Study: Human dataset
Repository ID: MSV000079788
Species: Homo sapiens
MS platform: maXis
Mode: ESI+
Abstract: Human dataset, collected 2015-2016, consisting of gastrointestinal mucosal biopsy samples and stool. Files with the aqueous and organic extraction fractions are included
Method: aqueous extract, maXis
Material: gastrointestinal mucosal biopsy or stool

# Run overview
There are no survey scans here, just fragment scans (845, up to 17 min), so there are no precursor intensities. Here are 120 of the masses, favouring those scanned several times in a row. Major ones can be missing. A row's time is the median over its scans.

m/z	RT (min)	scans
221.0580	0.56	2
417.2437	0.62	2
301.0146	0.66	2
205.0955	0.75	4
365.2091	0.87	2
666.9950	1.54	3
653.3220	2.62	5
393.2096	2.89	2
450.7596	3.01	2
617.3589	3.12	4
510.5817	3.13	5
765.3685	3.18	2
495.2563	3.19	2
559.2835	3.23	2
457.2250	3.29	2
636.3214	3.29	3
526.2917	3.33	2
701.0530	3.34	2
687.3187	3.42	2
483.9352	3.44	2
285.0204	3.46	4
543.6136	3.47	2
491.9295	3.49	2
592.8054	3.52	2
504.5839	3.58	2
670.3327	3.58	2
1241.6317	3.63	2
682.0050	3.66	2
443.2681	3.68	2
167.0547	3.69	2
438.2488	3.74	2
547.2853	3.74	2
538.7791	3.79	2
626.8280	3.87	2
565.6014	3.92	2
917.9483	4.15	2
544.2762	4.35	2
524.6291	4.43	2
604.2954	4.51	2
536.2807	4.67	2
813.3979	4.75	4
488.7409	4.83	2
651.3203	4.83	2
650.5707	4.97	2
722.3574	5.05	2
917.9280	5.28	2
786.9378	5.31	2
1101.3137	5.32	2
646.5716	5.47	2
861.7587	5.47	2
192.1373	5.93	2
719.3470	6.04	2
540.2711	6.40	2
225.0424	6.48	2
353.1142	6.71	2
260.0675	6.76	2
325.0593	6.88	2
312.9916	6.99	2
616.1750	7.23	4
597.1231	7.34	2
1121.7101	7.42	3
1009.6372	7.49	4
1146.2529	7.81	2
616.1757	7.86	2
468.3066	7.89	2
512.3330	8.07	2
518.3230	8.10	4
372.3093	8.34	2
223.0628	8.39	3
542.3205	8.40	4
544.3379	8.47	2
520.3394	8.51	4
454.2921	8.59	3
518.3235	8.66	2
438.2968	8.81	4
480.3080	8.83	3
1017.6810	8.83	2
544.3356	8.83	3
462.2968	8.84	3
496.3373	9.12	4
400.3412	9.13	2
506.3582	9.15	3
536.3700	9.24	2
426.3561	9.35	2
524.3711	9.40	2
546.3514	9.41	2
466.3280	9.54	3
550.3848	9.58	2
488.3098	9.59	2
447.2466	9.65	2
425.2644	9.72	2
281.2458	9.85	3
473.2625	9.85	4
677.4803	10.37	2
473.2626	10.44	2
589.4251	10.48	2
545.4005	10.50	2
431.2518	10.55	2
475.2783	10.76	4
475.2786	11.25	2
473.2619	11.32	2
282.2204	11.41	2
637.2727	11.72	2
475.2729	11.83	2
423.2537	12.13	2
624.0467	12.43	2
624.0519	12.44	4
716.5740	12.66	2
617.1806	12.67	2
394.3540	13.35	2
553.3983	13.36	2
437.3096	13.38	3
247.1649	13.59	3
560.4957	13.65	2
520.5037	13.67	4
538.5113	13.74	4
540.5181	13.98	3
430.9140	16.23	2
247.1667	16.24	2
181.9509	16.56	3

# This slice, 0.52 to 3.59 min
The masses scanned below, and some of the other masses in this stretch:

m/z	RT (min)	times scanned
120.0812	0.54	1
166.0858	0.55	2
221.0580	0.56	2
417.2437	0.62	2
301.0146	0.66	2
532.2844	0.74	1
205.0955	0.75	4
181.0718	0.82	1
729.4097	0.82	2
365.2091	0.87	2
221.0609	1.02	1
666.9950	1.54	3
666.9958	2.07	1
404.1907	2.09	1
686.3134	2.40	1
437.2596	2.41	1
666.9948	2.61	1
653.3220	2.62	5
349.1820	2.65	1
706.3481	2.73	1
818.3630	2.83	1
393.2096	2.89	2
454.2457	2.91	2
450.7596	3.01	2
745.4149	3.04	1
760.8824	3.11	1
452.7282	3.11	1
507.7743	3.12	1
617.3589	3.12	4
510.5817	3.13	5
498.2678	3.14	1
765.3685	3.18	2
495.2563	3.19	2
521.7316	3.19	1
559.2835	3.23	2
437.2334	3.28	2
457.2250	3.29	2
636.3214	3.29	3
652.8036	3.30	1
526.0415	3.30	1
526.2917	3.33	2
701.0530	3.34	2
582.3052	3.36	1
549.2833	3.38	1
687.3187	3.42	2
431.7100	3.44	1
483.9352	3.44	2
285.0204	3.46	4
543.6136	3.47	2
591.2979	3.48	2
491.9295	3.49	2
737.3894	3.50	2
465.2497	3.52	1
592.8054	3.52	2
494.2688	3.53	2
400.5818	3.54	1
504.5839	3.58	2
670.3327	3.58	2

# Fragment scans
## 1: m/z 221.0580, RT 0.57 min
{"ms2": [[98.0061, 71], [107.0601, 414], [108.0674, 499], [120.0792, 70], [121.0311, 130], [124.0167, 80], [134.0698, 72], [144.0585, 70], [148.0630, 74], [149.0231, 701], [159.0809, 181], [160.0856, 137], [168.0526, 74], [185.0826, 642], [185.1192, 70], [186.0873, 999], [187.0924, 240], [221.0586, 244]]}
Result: Losses from the precursor: HCl to 185.0826. Tentative composition C10H10ClN4+. This scan alone may not settle the call. Some main peaks are unassigned, so the spectrum may be mixed.

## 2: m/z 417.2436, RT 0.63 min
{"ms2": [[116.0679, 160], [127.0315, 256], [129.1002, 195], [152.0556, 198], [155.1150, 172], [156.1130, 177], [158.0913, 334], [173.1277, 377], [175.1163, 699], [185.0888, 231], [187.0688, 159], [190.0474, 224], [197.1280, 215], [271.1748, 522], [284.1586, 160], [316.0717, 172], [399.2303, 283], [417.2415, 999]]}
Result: C17H33N6O6+; most likely C17H32N6O6 as [M+H]+. No structure assigned. Likely class: Polypeptides. This scan alone may not settle the call.

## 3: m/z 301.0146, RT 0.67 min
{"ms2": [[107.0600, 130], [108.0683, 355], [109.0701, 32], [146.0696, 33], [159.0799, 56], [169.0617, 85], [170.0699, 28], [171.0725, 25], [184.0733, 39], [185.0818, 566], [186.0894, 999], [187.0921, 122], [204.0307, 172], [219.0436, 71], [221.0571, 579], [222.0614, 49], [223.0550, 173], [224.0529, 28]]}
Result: Losses from the precursor: SO3 to 221.0571. Formula candidates: C10H10ClN4O3S+ 0.19.

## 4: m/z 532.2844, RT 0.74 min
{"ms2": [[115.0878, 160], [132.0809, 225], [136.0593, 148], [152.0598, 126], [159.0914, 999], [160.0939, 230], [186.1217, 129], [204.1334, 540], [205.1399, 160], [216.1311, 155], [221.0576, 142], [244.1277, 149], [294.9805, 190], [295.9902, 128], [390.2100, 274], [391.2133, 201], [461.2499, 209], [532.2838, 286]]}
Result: Tentatively CC(N)C(=O)NC(C)C(=O)NC(Cc1c[nH]c2ccccc12)C(=O)NCC(=O)NC(CCCCN)C(=O)O or a related isomer (C25H37N7O6, [M+H]+). This scan alone may not settle the call.

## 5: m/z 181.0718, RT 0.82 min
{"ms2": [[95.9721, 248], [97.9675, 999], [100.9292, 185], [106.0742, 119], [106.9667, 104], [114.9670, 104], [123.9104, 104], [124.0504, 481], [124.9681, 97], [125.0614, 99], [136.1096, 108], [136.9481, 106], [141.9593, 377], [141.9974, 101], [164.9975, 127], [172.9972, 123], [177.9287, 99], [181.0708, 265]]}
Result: Tentative composition C7H9N4O2+. Some main peaks are unassigned, so the spectrum may be mixed.

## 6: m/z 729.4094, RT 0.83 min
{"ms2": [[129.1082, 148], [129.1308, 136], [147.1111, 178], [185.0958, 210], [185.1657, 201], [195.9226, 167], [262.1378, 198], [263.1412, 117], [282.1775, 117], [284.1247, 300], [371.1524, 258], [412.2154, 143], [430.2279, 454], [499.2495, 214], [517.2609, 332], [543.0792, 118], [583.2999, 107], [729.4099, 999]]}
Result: Tentative composition C32H57N8O11+. This scan alone may not settle the call.
Chance of each structure for C32H56N8O11 [M+H]+:
  CC(C)CC(NC(=O)C(N)C(C)C)C(=O)NC(CO)C(=O)N1CCCC1C(=O)NC(C)C(=O)NC(CC(=O)O)C(=O)NC(CCCCN)C(=O)O (0.22)
  something else (0.78)

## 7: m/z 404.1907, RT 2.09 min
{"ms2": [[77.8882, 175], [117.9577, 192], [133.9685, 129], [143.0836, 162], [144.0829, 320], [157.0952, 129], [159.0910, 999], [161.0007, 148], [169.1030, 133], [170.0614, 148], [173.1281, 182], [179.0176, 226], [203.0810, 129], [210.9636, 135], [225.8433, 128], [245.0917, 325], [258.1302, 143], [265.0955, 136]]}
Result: C19H26N5O5+; most likely C19H25N5O5 as [M+H]+. No structure assigned. This scan alone may not settle the call.

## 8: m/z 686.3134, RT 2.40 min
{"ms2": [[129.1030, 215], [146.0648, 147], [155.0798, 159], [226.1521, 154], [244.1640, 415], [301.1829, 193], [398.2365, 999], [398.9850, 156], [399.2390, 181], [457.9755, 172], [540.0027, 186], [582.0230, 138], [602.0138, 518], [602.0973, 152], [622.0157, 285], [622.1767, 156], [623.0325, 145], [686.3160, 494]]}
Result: C29H48N7O10S+; most likely C29H47N7O10S as [M+H]+. No structure assigned. This scan alone may not settle the call.
Chance of each structure for C29H47N7O10S [M+H]+:
  CSCCC(NC(C)=O)C(=O)NC(CC(=O)O)C(=O)N1CCCC1C(=O)NCC(=O)N1CCCC1C(=O)NC(CCCCN)C(=O)O (in silico) (0.17)
  something else (0.83)

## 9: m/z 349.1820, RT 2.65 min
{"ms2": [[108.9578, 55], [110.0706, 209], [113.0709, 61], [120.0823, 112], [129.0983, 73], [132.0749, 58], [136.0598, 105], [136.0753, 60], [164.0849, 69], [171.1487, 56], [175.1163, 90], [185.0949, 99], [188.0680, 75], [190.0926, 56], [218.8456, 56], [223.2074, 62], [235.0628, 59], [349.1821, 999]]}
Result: Low-mass fragments fit 113.0709 C5H9N2O+.

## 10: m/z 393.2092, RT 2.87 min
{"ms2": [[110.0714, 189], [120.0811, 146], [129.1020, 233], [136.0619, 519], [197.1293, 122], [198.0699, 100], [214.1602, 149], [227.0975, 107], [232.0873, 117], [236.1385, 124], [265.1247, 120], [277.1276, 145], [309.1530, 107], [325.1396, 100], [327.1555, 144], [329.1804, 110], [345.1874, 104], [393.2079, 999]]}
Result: Low-mass fragments fit 120.0811 C8H10N+.

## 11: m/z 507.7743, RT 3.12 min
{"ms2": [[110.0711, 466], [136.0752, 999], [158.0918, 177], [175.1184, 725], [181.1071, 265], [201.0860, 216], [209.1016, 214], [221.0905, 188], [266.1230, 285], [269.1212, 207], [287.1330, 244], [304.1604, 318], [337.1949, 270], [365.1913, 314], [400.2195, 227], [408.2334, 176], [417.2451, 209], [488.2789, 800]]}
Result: Not annotated.

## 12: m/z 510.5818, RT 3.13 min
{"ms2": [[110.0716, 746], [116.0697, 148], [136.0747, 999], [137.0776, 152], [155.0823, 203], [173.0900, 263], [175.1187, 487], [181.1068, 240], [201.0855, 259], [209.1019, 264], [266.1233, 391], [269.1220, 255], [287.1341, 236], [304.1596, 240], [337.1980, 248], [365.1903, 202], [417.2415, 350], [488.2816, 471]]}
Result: Low-mass fragments fit 116.0697 C5H10NO2+.

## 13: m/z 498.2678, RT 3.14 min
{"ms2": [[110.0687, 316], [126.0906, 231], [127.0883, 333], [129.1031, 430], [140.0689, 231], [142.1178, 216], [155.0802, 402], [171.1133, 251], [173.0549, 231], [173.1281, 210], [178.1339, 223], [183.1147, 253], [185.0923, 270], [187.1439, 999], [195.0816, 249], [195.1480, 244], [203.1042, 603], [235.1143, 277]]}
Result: No confident match or formula.

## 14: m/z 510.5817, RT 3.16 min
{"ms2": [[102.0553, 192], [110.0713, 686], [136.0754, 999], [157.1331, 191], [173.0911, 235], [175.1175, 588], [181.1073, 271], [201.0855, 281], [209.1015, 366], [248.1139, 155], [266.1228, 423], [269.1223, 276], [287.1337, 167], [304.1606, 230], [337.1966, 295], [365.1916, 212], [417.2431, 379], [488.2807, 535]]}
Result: Low-mass fragments fit 102.0553 C4H8NO2+.

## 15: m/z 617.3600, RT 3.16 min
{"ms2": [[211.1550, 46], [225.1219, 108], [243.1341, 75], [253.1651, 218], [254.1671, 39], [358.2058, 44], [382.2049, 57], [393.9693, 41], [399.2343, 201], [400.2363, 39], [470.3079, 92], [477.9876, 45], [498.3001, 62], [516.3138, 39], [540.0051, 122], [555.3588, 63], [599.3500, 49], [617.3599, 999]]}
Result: Losses from the precursor: H2O to 599.3500. Tentative composition C26H49N8O9+.

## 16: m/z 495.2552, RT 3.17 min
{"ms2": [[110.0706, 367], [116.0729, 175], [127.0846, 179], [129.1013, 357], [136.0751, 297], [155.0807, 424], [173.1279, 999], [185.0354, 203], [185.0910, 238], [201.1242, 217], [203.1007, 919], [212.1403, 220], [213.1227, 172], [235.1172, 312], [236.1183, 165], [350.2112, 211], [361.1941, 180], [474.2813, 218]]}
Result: Tentative composition C20H36N6NaO7+. This spectrum alone may not be enough to confirm it.

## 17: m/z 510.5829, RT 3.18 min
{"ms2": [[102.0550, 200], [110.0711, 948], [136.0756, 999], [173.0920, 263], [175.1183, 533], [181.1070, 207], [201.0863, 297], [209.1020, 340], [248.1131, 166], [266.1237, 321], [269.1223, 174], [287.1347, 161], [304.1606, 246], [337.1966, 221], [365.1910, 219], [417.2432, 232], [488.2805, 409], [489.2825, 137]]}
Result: Low-mass fragments fit 102.0550 C4H8NO2+.

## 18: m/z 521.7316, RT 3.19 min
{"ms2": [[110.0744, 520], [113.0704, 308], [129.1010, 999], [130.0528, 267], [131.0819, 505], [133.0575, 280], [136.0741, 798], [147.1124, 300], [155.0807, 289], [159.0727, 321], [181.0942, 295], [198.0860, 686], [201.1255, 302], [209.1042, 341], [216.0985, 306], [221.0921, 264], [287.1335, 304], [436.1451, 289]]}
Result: Low-mass fragments fit 113.0704 C5H9N2O+.

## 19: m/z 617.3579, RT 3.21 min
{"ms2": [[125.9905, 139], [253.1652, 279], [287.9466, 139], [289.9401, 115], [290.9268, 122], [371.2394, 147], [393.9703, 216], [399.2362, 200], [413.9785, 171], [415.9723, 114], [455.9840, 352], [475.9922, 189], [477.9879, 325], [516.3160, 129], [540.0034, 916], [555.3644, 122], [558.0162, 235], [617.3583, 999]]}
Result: C26H49N8O9+; most likely C26H48N8O9 as [M+H]+. No structure assigned. Some main peaks are unassigned, so the spectrum may be mixed.

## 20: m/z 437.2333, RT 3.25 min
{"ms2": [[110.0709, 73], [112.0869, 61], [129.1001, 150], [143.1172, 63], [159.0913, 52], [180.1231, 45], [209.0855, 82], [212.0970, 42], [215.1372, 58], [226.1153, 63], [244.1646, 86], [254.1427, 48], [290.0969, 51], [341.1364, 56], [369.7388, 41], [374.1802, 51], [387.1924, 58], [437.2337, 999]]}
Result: Composition C18H38NaO10+; not identified further. Another ion of the same compound would help confirm this.

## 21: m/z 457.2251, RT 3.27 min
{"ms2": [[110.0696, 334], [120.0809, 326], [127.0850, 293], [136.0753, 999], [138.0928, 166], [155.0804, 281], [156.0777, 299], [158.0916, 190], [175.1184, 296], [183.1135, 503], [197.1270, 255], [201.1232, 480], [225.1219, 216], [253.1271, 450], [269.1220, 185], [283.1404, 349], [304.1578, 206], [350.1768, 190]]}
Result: Low-mass fragments fit 120.0809 C8H10N+. Formula candidates: C24H33N4O3S+ 0.10.

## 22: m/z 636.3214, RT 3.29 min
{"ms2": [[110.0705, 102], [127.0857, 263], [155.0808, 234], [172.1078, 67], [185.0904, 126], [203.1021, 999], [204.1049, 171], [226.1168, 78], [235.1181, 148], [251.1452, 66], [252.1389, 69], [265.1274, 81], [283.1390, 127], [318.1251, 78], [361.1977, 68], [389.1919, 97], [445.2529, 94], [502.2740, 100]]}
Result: No confident match or formula.

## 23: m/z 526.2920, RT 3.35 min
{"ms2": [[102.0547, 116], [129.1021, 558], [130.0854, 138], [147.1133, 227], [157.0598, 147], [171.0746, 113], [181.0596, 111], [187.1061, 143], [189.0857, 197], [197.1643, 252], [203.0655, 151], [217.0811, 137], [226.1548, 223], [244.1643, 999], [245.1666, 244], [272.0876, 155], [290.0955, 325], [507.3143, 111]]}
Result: Low-mass fragments fit 102.0547 C4H8NO2+.

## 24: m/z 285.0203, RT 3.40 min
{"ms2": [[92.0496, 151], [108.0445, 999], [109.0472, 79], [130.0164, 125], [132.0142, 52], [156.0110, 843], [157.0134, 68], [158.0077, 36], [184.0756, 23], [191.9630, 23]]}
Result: Fragment formulas: 156.0110 C6H6NO2S+, 130.0164 C4H5ClN3+, 108.0445 C6H6NO+, 92.0496 C6H6N+. [M+H]+ of C10H9ClN4O2S, probably Sulfachloropyridazine, Nc1ccc(S(=O)(=O)Nc2ccc(Cl)nn2)cc1. Likely class: Benzene and substituted derivatives.
Chance of each structure for C10H9ClN4O2S [M+H]+:
  Sulfachloropyridazine, Nc1ccc(S(=O)(=O)Nc2ccc(Cl)nn2)cc1 (0.78)
  Sulfaclozine, Nc1ccc(S(=O)(=O)Nc2cncc(Cl)n2)cc1 (0.04)
  something else (0.18)

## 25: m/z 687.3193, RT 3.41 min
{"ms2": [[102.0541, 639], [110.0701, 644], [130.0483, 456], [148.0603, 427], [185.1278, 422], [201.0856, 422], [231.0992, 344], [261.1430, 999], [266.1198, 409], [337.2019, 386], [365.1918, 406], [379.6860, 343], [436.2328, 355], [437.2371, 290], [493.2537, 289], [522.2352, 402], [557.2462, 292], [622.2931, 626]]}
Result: Low-mass fragments fit 102.0541 C4H8NO2+.

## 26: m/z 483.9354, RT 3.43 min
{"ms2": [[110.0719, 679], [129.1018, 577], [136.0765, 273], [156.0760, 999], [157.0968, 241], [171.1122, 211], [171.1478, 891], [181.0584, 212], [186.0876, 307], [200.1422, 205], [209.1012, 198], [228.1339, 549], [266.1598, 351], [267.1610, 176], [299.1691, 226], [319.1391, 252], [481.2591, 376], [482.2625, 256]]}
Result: Low-mass fragments fit 136.0765 C8H10NO+.

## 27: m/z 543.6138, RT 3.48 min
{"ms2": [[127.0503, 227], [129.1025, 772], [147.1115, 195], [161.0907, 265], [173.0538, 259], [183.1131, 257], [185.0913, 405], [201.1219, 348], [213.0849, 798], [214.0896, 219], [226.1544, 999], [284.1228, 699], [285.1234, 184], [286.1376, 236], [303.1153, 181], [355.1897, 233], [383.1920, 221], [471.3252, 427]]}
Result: Low-mass fragments fit 173.0538 C6H9N2O4+, 161.0907 C6H13N2O3+, 147.1115 C6H15N2O2+.

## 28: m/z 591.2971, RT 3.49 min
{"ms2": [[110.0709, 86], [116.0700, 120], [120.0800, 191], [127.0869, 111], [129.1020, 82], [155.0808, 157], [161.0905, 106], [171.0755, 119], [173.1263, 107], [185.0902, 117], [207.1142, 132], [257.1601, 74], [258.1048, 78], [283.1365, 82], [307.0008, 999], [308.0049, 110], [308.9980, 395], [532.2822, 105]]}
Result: Low-mass fragments fit 161.0905 C6H13N2O3+, 116.0700 C5H10NO2+.

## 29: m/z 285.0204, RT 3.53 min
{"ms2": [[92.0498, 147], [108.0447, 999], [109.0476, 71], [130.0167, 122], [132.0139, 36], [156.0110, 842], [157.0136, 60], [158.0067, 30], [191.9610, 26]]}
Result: Fragments: 156.0110 C6H6NO2S+, 108.0447 C6H6NO+. [M+H]+ of C10H9ClN4O2S, probably Sulfachloropyridazine, Nc1ccc(S(=O)(=O)Nc2ccc(Cl)nn2)cc1. Likely class: Benzene and substituted derivatives.
Chance of each structure for C10H9ClN4O2S [M+H]+:
  Sulfachloropyridazine, Nc1ccc(S(=O)(=O)Nc2ccc(Cl)nn2)cc1 (0.78)
  Sulfaclozine, Nc1ccc(S(=O)(=O)Nc2cncc(Cl)n2)cc1 (0.04)
  something else (0.18)

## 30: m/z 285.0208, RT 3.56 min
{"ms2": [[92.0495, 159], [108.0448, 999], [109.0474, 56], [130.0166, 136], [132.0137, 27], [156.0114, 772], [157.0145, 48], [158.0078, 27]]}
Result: [M+H]+ of C10H9ClN4O2S, probably Sulfachloropyridazine, Nc1ccc(S(=O)(=O)Nc2ccc(Cl)nn2)cc1. Likely class: Benzene and substituted derivatives.
Chance of each structure for C10H9ClN4O2S [M+H]+:
  Sulfachloropyridazine, Nc1ccc(S(=O)(=O)Nc2ccc(Cl)nn2)cc1 (0.78)
  Sulfaclozine, Nc1ccc(S(=O)(=O)Nc2cncc(Cl)n2)cc1 (0.04)
  something else (0.18)

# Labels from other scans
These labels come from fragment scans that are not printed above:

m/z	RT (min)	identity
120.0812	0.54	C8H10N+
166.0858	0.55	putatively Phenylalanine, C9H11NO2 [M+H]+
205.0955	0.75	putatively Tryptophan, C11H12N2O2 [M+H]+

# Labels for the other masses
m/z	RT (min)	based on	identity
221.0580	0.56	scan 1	tentatively C10H10ClN4+ (the spectrum may be mixed)
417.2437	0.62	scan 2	probably C17H32N6O6 [M+H]+
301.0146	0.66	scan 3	unlabelled
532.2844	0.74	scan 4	tentatively CC(N)C(=O)NC(C)C(=O)NC(Cc1c[nH]c2ccccc12)C(=O)NCC(=O)NC(CCCCN)C(=O)O or an isomer, C25H37N7O6 [M+H]+
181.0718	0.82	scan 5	tentatively C7H9N4O2+ (the spectrum may be mixed)
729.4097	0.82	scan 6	tentatively C32H57N8O11+
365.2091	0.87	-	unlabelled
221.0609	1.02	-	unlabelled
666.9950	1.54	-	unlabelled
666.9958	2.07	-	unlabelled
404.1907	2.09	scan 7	probably C19H25N5O5 [M+H]+
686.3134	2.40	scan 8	probably C29H47N7O10S [M+H]+
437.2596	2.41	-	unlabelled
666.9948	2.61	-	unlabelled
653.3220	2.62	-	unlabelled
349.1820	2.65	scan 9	unlabelled
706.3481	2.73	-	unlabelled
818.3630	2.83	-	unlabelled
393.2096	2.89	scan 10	unlabelled
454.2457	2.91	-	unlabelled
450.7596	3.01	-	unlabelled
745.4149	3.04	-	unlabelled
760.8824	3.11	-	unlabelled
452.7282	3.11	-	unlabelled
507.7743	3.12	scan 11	unlabelled
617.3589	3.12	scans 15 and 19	probably C26H48N8O9 [M+H]+ (the spectrum may be mixed)
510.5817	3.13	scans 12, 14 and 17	unlabelled
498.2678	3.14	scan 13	unlabelled
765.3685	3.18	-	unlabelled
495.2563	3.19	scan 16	tentatively C20H36N6NaO7+
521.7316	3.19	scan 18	unlabelled
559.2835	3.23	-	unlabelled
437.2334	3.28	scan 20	probably C18H38NaO10+
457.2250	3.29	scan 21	unlabelled
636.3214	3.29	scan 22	unlabelled
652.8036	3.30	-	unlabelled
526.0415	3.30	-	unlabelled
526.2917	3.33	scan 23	unlabelled
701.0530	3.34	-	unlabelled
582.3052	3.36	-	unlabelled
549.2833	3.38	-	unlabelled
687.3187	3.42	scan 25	unlabelled
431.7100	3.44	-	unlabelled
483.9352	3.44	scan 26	unlabelled
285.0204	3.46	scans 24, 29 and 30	likely Sulfachloropyridazine, C10H9ClN4O2S [M+H]+, often an added standard
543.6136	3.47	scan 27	unlabelled
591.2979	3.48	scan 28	unlabelled
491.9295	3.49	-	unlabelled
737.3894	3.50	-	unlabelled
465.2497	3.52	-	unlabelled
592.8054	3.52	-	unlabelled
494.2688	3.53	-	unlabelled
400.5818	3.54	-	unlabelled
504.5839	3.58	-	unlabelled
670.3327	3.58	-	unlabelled